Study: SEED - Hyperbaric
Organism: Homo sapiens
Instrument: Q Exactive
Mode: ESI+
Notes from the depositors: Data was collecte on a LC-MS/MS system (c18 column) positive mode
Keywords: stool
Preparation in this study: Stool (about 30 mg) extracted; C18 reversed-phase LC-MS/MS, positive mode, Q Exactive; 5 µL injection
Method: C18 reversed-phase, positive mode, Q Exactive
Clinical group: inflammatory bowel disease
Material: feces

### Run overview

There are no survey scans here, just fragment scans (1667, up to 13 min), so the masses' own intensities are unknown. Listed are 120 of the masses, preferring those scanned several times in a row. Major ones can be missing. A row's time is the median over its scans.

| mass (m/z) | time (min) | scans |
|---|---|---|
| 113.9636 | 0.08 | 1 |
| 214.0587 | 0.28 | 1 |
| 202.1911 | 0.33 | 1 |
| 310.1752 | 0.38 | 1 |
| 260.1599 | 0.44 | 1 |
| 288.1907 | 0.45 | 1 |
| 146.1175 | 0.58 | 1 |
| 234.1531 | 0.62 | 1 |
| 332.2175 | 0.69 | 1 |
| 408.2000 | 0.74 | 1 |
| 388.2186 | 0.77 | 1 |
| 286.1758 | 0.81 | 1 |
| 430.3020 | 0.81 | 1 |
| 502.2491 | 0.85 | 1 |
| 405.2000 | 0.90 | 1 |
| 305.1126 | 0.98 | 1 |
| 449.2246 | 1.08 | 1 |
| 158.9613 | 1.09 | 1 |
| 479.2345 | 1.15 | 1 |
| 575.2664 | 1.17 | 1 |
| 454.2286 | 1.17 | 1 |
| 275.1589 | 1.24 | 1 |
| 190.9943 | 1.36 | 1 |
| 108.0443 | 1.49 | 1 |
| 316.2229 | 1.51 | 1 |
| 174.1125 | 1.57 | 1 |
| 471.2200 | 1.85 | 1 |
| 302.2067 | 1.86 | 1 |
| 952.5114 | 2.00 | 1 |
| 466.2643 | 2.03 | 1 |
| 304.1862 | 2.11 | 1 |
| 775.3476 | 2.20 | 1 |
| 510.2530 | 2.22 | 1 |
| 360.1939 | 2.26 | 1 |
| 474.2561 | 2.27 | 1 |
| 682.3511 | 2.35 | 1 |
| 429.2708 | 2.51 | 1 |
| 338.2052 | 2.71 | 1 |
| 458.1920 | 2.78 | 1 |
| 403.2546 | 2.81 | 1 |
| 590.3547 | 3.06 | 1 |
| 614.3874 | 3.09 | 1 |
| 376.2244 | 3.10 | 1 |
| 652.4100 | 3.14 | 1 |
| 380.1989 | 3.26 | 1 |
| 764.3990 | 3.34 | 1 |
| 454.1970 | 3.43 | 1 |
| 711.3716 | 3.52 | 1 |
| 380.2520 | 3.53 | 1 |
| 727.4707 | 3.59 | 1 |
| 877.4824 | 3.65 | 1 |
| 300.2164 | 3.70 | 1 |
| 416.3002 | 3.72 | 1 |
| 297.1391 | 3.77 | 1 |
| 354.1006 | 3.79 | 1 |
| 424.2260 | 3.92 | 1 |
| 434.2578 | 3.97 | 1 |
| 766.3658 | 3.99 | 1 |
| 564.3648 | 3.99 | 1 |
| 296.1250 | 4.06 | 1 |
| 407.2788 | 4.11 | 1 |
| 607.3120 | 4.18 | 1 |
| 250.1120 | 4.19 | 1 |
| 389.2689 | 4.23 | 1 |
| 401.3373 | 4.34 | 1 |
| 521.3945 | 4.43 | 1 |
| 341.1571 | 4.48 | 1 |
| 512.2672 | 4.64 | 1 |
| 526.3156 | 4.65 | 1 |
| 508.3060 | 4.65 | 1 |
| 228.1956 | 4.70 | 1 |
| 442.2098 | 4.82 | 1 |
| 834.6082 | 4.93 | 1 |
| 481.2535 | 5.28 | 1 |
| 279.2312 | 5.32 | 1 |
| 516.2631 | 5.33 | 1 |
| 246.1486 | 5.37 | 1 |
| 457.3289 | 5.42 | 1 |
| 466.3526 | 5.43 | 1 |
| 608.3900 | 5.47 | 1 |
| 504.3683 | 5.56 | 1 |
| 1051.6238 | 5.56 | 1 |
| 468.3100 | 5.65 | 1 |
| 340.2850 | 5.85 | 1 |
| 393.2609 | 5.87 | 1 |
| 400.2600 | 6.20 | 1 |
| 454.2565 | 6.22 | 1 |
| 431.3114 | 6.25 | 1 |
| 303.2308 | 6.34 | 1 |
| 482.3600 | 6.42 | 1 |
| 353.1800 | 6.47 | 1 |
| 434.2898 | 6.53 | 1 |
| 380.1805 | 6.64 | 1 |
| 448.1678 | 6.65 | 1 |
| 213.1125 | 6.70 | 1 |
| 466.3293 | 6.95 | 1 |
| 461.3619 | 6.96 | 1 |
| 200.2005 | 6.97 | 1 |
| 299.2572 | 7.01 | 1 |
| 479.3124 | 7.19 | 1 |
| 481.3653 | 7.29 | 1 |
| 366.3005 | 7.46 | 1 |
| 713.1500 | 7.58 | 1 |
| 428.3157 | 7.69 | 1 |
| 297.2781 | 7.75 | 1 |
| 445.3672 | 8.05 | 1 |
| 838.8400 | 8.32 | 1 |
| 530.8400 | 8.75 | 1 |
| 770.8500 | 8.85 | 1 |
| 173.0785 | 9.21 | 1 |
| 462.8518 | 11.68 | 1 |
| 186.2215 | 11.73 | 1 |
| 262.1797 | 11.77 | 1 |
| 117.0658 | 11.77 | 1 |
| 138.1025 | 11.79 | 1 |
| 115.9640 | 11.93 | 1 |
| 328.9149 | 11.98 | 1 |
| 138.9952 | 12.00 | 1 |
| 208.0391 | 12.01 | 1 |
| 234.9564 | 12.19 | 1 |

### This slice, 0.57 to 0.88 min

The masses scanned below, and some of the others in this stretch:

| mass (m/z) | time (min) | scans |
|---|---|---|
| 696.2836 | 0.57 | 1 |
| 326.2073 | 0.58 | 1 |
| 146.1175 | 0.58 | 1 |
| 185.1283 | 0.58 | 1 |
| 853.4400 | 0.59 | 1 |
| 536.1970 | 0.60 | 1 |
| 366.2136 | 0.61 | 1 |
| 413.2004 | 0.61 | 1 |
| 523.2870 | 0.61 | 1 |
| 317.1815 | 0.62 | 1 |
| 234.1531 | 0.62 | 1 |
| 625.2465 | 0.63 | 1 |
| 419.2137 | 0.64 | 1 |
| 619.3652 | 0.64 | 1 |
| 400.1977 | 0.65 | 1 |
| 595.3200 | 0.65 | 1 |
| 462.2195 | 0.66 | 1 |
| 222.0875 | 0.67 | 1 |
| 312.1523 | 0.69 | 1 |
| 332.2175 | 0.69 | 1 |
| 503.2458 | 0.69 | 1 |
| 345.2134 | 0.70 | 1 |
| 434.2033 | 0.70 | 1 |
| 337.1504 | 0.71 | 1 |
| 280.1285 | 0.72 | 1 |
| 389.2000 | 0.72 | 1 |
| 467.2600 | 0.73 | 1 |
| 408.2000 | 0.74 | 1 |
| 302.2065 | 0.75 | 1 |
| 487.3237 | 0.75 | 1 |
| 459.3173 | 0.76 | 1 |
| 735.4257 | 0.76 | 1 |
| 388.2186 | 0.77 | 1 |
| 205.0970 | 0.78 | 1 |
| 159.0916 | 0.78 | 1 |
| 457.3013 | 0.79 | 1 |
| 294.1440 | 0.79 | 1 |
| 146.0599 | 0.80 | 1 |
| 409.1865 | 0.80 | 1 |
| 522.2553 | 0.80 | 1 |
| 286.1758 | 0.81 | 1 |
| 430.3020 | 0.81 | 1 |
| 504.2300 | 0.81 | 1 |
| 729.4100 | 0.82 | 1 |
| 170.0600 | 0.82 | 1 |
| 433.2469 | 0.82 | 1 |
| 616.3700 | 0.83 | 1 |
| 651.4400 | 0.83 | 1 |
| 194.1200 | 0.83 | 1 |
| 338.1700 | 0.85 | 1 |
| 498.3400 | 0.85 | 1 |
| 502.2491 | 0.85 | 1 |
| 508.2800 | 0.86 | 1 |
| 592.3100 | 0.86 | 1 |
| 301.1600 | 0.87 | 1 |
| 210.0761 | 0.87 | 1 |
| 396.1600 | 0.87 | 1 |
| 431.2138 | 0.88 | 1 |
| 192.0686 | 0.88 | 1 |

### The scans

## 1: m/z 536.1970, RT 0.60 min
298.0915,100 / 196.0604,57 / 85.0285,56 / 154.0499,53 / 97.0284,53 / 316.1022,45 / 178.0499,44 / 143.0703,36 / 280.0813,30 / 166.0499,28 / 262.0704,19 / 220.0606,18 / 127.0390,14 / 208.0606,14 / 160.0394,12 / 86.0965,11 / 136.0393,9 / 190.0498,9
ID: Tentative composition C22H34NO14+. (p = 0.65).
Annotated peaks:
316.1022 C13H18NO8+
298.0915 C13H16NO7+
280.0813 C13H14NO6+
262.0704 C13H12NO5+
220.0606 C11H10NO4+
208.0606 C10H10NO4+
196.0604 C9H10NO4+
190.0498 C10H8NO3+
178.0499 C9H8NO3+
166.0499 C8H8NO3+
160.0394 C9H6NO2+
154.0499 C7H8NO3+
143.0703 C7H11O3+
136.0393 C7H6NO2+
127.0390 C6H7O3+
97.0284 C5H5O2+
86.0965 C5H12N+
85.0285 C4H5O2+

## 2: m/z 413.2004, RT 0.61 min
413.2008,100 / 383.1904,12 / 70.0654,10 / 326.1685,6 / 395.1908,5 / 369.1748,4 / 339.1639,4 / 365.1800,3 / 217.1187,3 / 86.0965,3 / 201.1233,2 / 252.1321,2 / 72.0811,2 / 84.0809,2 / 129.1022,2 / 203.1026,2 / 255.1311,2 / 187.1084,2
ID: Likely formula C16H30N4O7 ([M+Na]+, ion C16H30N4NaO7+). (p = 0.93).
Annotated peaks:
413.2008 C16H30N4NaO7+ (precursor)
395.1908 C16H28N4NaO6+ (loss of H2O)
383.1904 C15H28N4NaO6+ (loss of CH2O)
369.1748 C14H26N4NaO6+ (loss of C2H4O)
365.1800 C15H26N4NaO5+ (loss of CH4O2)
339.1639 C13H24N4NaO5+ (loss of C3H6O2)
326.1685 C13H25N3NaO5+ (loss of C3H5NO2)
255.1311 C10H20N2NaO4+
252.1321 C10H19N3NaO3+
217.1187 C9H17N2O4+
203.1026 C8H15N2O4+
201.1233 C9H17N2O3+
187.1084 C8H15N2O3+
129.1022 C6H13N2O+
86.0965 C5H12N+
84.0809 C5H10N+
72.0811 C4H10N+
70.0654 C4H8N+

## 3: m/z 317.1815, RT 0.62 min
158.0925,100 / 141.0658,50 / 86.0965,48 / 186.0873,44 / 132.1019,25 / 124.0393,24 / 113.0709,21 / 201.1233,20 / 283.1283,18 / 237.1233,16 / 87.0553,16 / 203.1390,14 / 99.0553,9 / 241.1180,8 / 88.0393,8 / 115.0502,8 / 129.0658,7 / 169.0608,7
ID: Likely formula C13H24N4O5 ([M+H]+, ion C13H25N4O5+). (p = 1.00). Class: Polypeptides.
Annotated peaks:
241.1180 C11H17N2O4+ (loss of C2H8N2O)
237.1233 C12H17N2O3+
203.1390 C9H19N2O3+
201.1233 C9H17N2O3+
186.0873 C7H12N3O3+
169.0608 C7H9N2O3+
158.0925 C6H12N3O2+
141.0658 C6H9N2O2+
132.1019 C6H14NO2+
129.0658 C5H9N2O2+
124.0393 C6H6NO2+
115.0502 C4H7N2O2+
113.0709 C5H9N2O+
99.0553 C4H7N2O+
88.0393 C3H6NO2+
87.0553 C3H7N2O+
86.0965 C5H12N+
Ranked candidates for C13H24N4O5 [M+H]+:
19% Asn-Ala-Leu, CC(C)CC(NC(=O)C(C)NC(=O)C(N)CC(N)=O)C(=O)O
11% Asn-Ala-Ile, CCC(C)C(NC(=O)C(C)NC(=O)C(N)CC(N)=O)C(=O)O
70% something else

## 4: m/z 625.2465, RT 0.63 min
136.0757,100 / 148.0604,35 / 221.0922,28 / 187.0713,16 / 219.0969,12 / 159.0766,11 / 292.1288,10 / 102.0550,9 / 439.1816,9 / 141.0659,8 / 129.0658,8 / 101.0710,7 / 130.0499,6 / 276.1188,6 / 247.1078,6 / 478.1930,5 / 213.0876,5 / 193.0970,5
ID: Tentative composition C26H37N6O12+. (p = 0.56).
Annotated peaks:
292.1288 C14H18N3O4+
276.1188 C10H18N3O6+
247.1078 C13H15N2O3+
221.0922 C11H13N2O3+
219.0969 C8H15N2O5+
193.0970 C10H13N2O2+
187.0713 C7H11N2O4+
159.0766 C6H11N2O3+
148.0604 C5H10NO4+
141.0659 C6H9N2O2+
136.0757 C8H10NO+
130.0499 C5H8NO3+
129.0658 C5H9N2O2+
102.0550 C4H8NO2+
101.0710 C4H9N2O+
Ranked candidates for C26H36N6O12 [M+H]+:
5% CC(NC(=O)C(CCC(=O)O)NC(=O)CNC(=O)C(Cc1ccc(O)cc1)NC(=O)C(C)NC(=O)C(N)CC(=O)O)C(=O)O (in silico)
3% CC(NC(=O)C(CCC(N)=O)NC(=O)C(N)CCC(=O)O)C(=O)NC(CC(=O)O)C(=O)NC(Cc1ccc(O)cc1)C(=O)O
3% CC(NC(=O)C(CCC(=O)O)NC(=O)C(Cc1ccc(O)cc1)NC(=O)CN)C(=O)NCC(=O)NC(CCC(=O)O)C(=O)O (in silico)
89% something else

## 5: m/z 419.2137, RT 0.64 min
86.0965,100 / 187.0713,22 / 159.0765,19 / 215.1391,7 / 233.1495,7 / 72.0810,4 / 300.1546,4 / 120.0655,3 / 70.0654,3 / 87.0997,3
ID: Likely formula C17H30N4O8 ([M+H]+, ion C17H31N4O8+). (p = 0.99). Class: Polypeptides.
Annotated peaks:
233.1495 C10H21N2O4+
215.1391 C10H19N2O3+
187.0713 C7H11N2O4+
159.0765 C6H11N2O3+
86.0965 C5H12N+
72.0810 C4H10N+

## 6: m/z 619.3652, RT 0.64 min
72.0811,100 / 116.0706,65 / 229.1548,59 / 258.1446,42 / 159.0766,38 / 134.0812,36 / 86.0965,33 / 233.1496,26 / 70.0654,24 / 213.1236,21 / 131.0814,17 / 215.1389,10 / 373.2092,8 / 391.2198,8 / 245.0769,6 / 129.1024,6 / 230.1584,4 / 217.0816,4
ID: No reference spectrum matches. Tentative formulas, best first: C27H51N6O10+, score 0.34. Low-mass fragments fit 159.0766 C6H11N2O3+, 134.0812 C5H12NO3+, 131.0814 C5H11N2O2+, 129.1024 C6H13N2O+, 116.0706 C5H10NO2+, 86.0965 C5H12N+, 72.0811 C4H10N+, 70.0654 C4H8N+.

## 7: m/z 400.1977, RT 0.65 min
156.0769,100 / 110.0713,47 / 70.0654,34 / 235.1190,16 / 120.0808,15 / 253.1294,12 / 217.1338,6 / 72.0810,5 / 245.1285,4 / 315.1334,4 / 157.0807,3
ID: [M+H]+ of C20H25N5O4; a weak lead is NC(Cc1ccccc1)C(=O)N1CCCC1C(=O)NC(Cc1cnc[nH]1)C(=O)O or something close to it. (p = 0.62). Class: Polypeptides.
Annotated peaks:
253.1294 C11H17N4O3+
245.1285 C14H17N2O2+
235.1190 C11H15N4O2+
217.1338 C13H17N2O+
156.0769 C6H10N3O2+
120.0808 C8H10N+
110.0713 C5H8N3+
72.0810 C4H10N+
70.0654 C4H8N+

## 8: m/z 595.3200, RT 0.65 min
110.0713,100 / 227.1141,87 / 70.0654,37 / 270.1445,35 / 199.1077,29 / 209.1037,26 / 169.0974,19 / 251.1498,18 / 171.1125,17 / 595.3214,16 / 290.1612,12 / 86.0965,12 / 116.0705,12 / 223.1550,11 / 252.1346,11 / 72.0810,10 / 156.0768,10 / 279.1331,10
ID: Likely formula C26H42N8O8 ([M+H]+, ion C26H43N8O8+). (p = 0.78). Class: Polypeptides.
Annotated peaks:
595.3214 C26H43N8O8+ (precursor)
290.1612 C14H20N5O2+
279.1331 C14H19N2O4+
270.1445 C12H20N3O4+
252.1346 C12H18N3O3+
227.1141 C9H15N4O3+
209.1037 C9H13N4O2+
199.1077 C9H15N2O3+
171.1125 C8H15N2O2+
169.0974 C8H13N2O2+
156.0768 C6H10N3O2+
116.0705 C5H10NO2+
110.0713 C5H8N3+
86.0965 C5H12N+
72.0810 C4H10N+
70.0654 C4H8N+

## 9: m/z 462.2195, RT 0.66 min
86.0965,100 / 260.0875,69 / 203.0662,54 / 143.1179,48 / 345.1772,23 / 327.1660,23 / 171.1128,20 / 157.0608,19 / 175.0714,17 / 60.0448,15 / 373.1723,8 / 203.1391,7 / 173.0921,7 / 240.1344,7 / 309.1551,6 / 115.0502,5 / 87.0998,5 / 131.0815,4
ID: Likely formula C18H31N5O9 ([M+H]+, ion C18H32N5O9+). (p = 0.99). Class: Polypeptides.
Annotated peaks:
373.1723 C15H25N4O7+ (loss of C3H7NO2)
345.1772 C14H25N4O6+
260.0875 C9H14N3O6+
240.1344 C11H18N3O3+
203.1391 C9H19N2O3+
203.0662 C7H11N2O5+
175.0714 C6H11N2O4+
173.0921 C7H13N2O3+
171.1128 C8H15N2O2+
157.0608 C6H9N2O3+
143.1179 C7H15N2O+
131.0815 C5H11N2O2+
115.0502 C4H7N2O2+
86.0965 C5H12N+
60.0448 C2H6NO+

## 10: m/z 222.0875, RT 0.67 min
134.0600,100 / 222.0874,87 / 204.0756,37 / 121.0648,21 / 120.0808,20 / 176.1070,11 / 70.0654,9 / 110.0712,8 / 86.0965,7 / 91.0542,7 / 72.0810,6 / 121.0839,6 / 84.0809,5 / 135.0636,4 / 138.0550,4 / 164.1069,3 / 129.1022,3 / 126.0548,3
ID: Tentative composition C10H12N3O3+. (p = 0.64).
Annotated peaks:
222.0874 C10H12N3O3+ (precursor)
134.0600 C8H8NO+ (loss of C2H4N2O2)
121.0648 C8H9O+
120.0808 C8H10N+
110.0712 C5H8N3+
91.0542 C7H7+
70.0654 C4H8N+

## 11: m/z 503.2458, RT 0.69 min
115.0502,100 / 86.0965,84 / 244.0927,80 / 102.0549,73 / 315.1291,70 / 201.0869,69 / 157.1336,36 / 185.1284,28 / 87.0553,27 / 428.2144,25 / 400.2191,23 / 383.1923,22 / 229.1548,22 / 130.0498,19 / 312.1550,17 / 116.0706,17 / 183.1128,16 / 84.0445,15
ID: Likely formula C20H34N6O9 ([M+H]+, ion C20H35N6O9+). (p = 0.98). Class: Polypeptides.
Annotated peaks:
428.2144 C18H30N5O7+ (loss of C2H5NO2)
400.2191 C17H30N5O6+
383.1923 C17H27N4O6+
315.1291 C12H19N4O6+
312.1550 C14H22N3O5+
244.0927 C9H14N3O5+
229.1548 C11H21N2O3+
201.0869 C8H13N2O4+
185.1284 C9H17N2O2+
183.1128 C9H15N2O2+
157.1336 C8H17N2O+
130.0498 C5H8NO3+
116.0706 C5H10NO2+
115.0502 C4H7N2O2+
102.0549 C4H8NO2+
87.0553 C3H7N2O+
86.0965 C5H12N+
84.0445 C4H6NO+

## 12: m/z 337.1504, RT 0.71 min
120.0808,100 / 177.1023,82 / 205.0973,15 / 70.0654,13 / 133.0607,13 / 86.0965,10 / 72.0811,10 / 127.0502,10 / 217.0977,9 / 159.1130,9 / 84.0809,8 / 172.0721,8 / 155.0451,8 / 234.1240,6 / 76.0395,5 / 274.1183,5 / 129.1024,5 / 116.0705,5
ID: Likely formula C15H20N4O5 ([M+H]+, ion C15H21N4O5+). (p = 0.97).
Annotated peaks:
274.1183 C14H16N3O3+ (loss of CH5NO2)
234.1240 C12H16N3O2+
217.0977 C12H13N2O2+
205.0973 C11H13N2O2+
177.1023 C10H13N2O+
172.0721 C6H10N3O3+
159.1130 C7H15N2O2+
155.0451 C6H7N2O3+
133.0607 C4H9N2O3+
129.1024 C6H13N2O+
127.0502 C5H7N2O2+
120.0808 C8H10N+
116.0705 C5H10NO2+
86.0965 C5H12N+
84.0809 C5H10N+
76.0395 C2H6NO2+
72.0811 C4H10N+
70.0654 C4H8N+

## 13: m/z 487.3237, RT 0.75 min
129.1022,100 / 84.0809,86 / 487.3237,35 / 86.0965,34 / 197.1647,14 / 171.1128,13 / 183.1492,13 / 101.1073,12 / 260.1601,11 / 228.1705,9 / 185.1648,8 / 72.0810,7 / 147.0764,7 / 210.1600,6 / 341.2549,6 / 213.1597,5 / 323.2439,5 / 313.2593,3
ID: Likely formula C22H42N6O6 ([M+H]+, ion C22H43N6O6+). (p = 1.00).
Annotated peaks:
487.3237 C22H43N6O6+ (precursor)
341.2549 C17H33N4O3+
260.1601 C11H22N3O4+
228.1705 C11H22N3O2+
213.1597 C11H21N2O2+
210.1600 C11H20N3O+
197.1647 C11H21N2O+
185.1648 C10H21N2O+
183.1492 C10H19N2O+
171.1128 C8H15N2O2+
147.0764 C5H11N2O3+
129.1022 C6H13N2O+
101.1073 C5H13N2+
86.0965 C5H12N+
84.0809 C5H10N+
72.0810 C4H10N+

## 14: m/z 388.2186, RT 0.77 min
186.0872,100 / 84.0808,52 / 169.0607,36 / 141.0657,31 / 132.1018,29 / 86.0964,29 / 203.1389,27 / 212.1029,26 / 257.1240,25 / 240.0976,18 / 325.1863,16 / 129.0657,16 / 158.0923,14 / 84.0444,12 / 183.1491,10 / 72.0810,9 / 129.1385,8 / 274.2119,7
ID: Likely formula C16H29N5O6 ([M+H]+, ion C16H30N5O6+). (p = 0.98).
Annotated peaks:
325.1863 C15H25N4O4+ (loss of CH5NO2)
274.2119 C13H28N3O3+
257.1240 C10H17N4O4+
240.0976 C10H14N3O4+
212.1029 C9H14N3O3+
203.1389 C9H19N2O3+
186.0872 C7H12N3O3+
183.1491 C10H19N2O+
169.0607 C7H9N2O3+
158.0923 C6H12N3O2+
141.0657 C6H9N2O2+
132.1018 C6H14NO2+
129.1385 C7H17N2+
129.0657 C5H9N2O2+
86.0964 C5H12N+
84.0808 C5H10N+
84.0444 C4H6NO+
72.0810 C4H10N+

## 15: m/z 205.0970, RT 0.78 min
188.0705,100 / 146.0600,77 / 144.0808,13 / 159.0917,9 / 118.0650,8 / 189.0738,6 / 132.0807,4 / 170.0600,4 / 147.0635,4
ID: Level 2: Tryptophan | C11H12N2O2 | [M+H]+ | NC(Cc1c[nH]c2ccccc12)C(=O)O The spectrum does not separate it from O=C(O)CNCc1c[nH]c2ccccc12. Class: Organoheterocyclic compounds > Indoles and derivatives.
Annotated peaks:
188.0705 C11H10NO2+ (loss of NH3)
170.0600 C11H8NO+ (loss of H2O + NH3)
159.0917 C10H11N2+ (loss of CH2O2)
146.0600 C9H8NO+ (loss of C2H5NO)
144.0808 C10H10N+ (loss of CH3NO2)
132.0807 C9H10N+ (loss of C2H3NO2)
118.0650 C8H8N+ (loss of C3H5NO2)

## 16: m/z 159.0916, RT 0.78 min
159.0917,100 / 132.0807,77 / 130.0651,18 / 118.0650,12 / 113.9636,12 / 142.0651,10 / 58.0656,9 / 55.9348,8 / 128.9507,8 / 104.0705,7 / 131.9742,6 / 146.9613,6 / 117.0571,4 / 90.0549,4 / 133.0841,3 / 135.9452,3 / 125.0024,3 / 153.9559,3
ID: Ion formula C10H11N2+; adduct and structure open. (p = 0.96).
Annotated peaks:
159.0917 C10H11N2+ (precursor)
142.0651 C10H8N+ (loss of NH3)
132.0807 C9H10N+ (loss of HCN)
130.0651 C9H8N+ (loss of CH3N)
118.0650 C8H8N+ (loss of C2H3N)

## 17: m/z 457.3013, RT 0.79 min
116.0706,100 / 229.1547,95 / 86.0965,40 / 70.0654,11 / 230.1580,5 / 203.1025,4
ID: Ion formula C22H41N4O6+; adduct and structure open. (p = 0.99). Class: Carboxylic acids and derivatives.
Annotated peaks:
229.1547 C11H21N2O3+
203.1025 C8H15N2O4+
116.0706 C5H10NO2+
86.0965 C5H12N+
70.0654 C4H8N+

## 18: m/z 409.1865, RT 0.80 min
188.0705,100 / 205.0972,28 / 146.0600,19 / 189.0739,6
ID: Elutes with scan 15, and together they fit one molecule, C11H12N2O2, as [M+H]+ there and [2M+H]+ here. That would make the ion C22H25N4O4+.
Annotated peaks:
205.0972 C11H13N2O2+
188.0705 C11H10NO2+
146.0600 C9H8NO+

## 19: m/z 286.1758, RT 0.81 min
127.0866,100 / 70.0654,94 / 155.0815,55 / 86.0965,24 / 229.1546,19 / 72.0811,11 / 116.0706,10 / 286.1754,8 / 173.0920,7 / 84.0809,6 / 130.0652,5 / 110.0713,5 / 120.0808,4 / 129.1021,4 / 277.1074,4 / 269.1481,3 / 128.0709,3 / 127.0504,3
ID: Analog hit: diprotin A | CCC(C)C(N)C(=O)N1CCCC1C(=O)NC(C(=O)O)C(C)CC | [M+H]+ | delta -56.0626 | -C4H8. Ion C13H24N3O4+, neutral C13H23N3O4. Treat the relationship as a lead only.
Annotated peaks:
286.1754 C13H24N3O4+ (precursor)
229.1546 C11H21N2O3+ (loss of C2H3NO)
173.0920 C7H13N2O3+
155.0815 C7H11N2O2+
129.1021 C6H13N2O+
127.0866 C6H11N2O+
116.0706 C5H10NO2+
86.0965 C5H12N+
84.0809 C5H10N+
72.0811 C4H10N+
70.0654 C4H8N+

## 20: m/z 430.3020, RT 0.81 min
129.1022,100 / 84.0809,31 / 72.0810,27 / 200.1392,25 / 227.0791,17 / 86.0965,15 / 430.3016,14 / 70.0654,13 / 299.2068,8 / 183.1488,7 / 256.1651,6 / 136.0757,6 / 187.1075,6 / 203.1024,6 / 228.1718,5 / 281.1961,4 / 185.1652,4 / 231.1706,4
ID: Likely formula C20H39N5O5 ([M+H]+, ion C20H40N5O5+). (p = 0.97).
Annotated peaks:
430.3016 C20H40N5O5+ (precursor)
299.2068 C14H27N4O3+
281.1961 C14H25N4O2+
256.1651 C12H22N3O3+
231.1706 C11H23N2O3+
227.0791 C10H13NO5+•
203.1024 C8H15N2O4+
200.1392 C9H18N3O2+
187.1075 C8H15N2O3+
185.1652 C10H21N2O+
183.1488 C10H19N2O+
136.0757 C8H10NO+
129.1022 C6H13N2O+
86.0965 C5H12N+
84.0809 C5H10N+
72.0810 C4H10N+
70.0654 C4H8N+

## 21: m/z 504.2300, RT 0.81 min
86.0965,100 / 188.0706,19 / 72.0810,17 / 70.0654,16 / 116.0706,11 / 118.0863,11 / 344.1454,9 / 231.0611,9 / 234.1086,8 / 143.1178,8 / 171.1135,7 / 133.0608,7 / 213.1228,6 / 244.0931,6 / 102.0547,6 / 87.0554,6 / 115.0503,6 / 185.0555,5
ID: Tentative composition C20H34N5O10+. (p = 0.75).
Annotated peaks:
344.1454 C14H22N3O7+
244.0931 C9H14N3O5+
234.1086 C8H16N3O5+
231.0611 C8H11N2O6+
213.1228 C10H17N2O3+
188.0706 C11H10NO2+
185.0555 C7H9N2O4+
171.1135 C8H15N2O2+
143.1178 C7H15N2O+
133.0608 C4H9N2O3+
118.0863 C5H12NO2+
116.0706 C5H10NO2+
115.0503 C4H7N2O2+
102.0547 C4H8NO2+
87.0554 C3H7N2O+
86.0965 C5H12N+
72.0810 C4H10N+
70.0654 C4H8N+

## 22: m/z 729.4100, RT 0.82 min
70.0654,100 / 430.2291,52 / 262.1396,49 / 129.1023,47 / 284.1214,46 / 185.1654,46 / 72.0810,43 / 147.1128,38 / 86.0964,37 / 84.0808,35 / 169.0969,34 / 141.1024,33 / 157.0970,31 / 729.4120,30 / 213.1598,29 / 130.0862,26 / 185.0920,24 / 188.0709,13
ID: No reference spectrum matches. Formula: undetermined. Low-mass fragments fit 157.0970 C7H13N2O2+, 147.1128 C6H15N2O2+, 141.1024 C7H13N2O+, 130.0862 C6H12NO2+, 129.1023 C6H13N2O+, 86.0964 C5H12N+, 84.0808 C5H10N+, 72.0810 C4H10N+, 70.0654 C4H8N+.

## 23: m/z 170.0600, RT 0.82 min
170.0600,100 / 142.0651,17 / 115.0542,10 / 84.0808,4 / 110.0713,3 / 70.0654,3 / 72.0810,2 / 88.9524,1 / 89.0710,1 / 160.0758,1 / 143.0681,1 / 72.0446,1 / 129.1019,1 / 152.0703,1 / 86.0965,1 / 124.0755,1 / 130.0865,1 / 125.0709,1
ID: Ion formula C11H8NO+; adduct and structure open. (p = 0.98).
Annotated peaks:
170.0600 C11H8NO+ (precursor)
142.0651 C10H8N+ (loss of CO)
115.0542 C9H7+ (loss of C2HNO)
Ranked candidates for C11H9NO2 [M+H-H2O]+:
50% Indoleacrylic acid, O=C(O)C=Cc1c[nH]c2ccccc12
9% 3-amino-2-naphthoic acid, Nc1cc2ccccc2cc1C(=O)O
41% something else

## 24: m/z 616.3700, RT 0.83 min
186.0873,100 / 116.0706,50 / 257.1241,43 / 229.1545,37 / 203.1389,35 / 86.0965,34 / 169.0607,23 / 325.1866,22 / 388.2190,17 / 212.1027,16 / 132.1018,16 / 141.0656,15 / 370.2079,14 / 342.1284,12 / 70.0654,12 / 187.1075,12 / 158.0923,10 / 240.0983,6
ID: Tentative composition C32H50N5O7+. (p = 0.54).
Annotated peaks:
388.2190 C16H30N5O6+
370.2079 C16H28N5O5+
342.1284 C14H20N3O7+
325.1866 C15H25N4O4+
257.1241 C10H17N4O4+
240.0983 C10H14N3O4+
229.1545 C11H21N2O3+
212.1027 C9H14N3O3+
203.1389 C9H19N2O3+
187.1075 C8H15N2O3+
186.0873 C7H12N3O3+
169.0607 C7H9N2O3+
158.0923 C6H12N3O2+
141.0656 C6H9N2O2+
132.1018 C6H14NO2+
116.0706 C5H10NO2+
86.0965 C5H12N+
70.0654 C4H8N+

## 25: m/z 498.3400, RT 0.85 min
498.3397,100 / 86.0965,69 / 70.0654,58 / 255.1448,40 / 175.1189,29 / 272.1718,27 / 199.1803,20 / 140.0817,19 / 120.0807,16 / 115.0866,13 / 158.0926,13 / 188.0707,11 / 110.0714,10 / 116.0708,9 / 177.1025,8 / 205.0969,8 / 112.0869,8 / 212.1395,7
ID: Likely formula C23H43N7O5 ([M+H]+, ion C23H44N7O5+). (p = 0.98). Class: Polypeptides.
Annotated peaks:
498.3397 C23H44N7O5+ (precursor)
272.1718 C11H22N5O3+
255.1448 C11H19N4O3+
212.1395 C10H18N3O2+
205.0969 C11H13N2O2+
199.1803 C11H23N2O+
188.0707 C11H10NO2+
177.1025 C10H13N2O+
175.1189 C6H15N4O2+
158.0926 C6H12N3O2+
140.0817 C6H10N3O+
120.0807 C8H10N+
116.0708 C5H10NO2+
115.0866 C5H11N2O+
112.0869 C5H10N3+
110.0714 C5H8N3+
86.0965 C5H12N+
70.0654 C4H8N+
Ranked candidates for C23H43N7O5 [M+H]+:
6% CCC(C)C(N)C(=O)NC(C(=O)N1CCCC1C(=O)NC(CCCNC(=N)N)C(=O)O)C(C)CC (in silico)
4% CCC(C)C(NC(=O)C(N)CC(C)C)C(=O)N1CCCC1C(=O)NC(CCCNC(=N)N)C(=O)O (in silico)
4% CCC(C)C(N)C(=O)NC(CC(C)C)C(=O)N1CCCC1C(=O)NC(CCCNC(=N)N)C(=O)O (in silico)
86% something else

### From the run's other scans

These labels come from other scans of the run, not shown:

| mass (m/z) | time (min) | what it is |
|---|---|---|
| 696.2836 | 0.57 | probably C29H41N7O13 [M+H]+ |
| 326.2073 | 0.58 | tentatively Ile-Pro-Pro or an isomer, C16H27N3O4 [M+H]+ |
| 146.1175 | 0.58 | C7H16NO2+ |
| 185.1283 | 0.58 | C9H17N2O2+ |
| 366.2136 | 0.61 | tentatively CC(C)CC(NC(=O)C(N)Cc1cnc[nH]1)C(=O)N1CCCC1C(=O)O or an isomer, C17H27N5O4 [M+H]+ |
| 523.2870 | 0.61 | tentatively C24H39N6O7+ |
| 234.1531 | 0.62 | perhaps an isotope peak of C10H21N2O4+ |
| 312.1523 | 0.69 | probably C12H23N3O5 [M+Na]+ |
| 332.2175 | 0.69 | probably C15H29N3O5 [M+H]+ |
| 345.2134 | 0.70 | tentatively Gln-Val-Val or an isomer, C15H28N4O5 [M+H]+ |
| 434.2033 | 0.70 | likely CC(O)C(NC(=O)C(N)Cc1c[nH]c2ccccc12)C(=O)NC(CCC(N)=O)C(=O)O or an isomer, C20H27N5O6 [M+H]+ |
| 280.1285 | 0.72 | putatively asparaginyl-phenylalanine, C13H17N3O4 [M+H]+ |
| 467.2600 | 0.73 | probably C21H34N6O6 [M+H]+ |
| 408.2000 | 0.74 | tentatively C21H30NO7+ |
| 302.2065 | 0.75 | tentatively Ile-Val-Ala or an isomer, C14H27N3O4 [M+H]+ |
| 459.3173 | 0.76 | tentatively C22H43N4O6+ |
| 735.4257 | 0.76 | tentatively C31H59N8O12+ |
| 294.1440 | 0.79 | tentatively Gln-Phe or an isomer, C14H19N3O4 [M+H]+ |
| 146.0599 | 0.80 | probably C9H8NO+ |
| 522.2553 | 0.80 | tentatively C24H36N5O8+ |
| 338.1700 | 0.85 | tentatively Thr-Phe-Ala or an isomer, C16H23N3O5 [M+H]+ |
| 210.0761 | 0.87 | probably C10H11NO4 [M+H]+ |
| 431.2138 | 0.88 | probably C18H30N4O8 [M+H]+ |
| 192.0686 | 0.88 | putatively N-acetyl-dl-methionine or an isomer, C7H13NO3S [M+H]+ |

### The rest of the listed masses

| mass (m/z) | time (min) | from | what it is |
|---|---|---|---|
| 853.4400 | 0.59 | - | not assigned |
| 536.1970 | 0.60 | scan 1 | tentatively C22H34NO14+ |
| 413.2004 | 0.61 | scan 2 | probably C16H30N4O7 [M+Na]+ |
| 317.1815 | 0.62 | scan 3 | probably C13H24N4O5 [M+H]+ |
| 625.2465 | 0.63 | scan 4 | tentatively C26H37N6O12+ |
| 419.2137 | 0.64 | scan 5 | probably C17H30N4O8 [M+H]+ |
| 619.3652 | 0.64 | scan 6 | not assigned |
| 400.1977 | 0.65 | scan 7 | tentatively NC(Cc1ccccc1)C(=O)N1CCCC1C(=O)NC(Cc1cnc[nH]1)C(=O)O or an isomer, C20H25N5O4 [M+H]+ |
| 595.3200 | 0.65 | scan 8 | probably C26H42N8O8 [M+H]+ |
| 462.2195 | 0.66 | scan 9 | probably C18H31N5O9 [M+H]+ |
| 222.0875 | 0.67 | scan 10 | tentatively C10H12N3O3+ |
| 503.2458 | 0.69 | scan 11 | probably C20H34N6O9 [M+H]+ |
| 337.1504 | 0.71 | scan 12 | probably C15H20N4O5 [M+H]+ |
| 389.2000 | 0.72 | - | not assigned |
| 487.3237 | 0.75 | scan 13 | probably C22H42N6O6 [M+H]+ |
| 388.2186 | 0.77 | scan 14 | probably C16H29N5O6 [M+H]+ |
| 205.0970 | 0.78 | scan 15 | putatively Tryptophan or an isomer, C11H12N2O2 [M+H]+ |
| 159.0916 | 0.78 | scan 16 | C10H11N2+ |
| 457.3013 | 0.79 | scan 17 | C22H41N4O6+ |
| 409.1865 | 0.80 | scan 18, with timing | probably [2M+H]+ of the molecule that gives 205.0970 (putatively Tryptophan or an isomer) |
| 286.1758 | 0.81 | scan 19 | probably C13H23N3O4 [M+H]+ |
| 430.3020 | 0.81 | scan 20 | probably C20H39N5O5 [M+H]+ |
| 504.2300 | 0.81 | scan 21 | tentatively C20H34N5O10+ |
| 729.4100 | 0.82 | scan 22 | not assigned |
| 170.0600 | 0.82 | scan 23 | C11H8NO+ |
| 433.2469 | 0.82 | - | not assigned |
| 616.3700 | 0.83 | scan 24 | tentatively C32H50N5O7+ |
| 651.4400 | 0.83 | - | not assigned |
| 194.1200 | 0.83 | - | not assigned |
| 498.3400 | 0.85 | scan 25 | probably C23H43N7O5 [M+H]+ |
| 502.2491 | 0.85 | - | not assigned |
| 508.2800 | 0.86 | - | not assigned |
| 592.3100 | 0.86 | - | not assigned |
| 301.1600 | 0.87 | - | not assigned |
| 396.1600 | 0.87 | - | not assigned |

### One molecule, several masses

- At 0.78 min, 2 masses probably come from one molecule, putatively Tryptophan or an isomer (C11H12N2O2): 205.0970 [M+H]+ and 409.1865 [2M+H]+.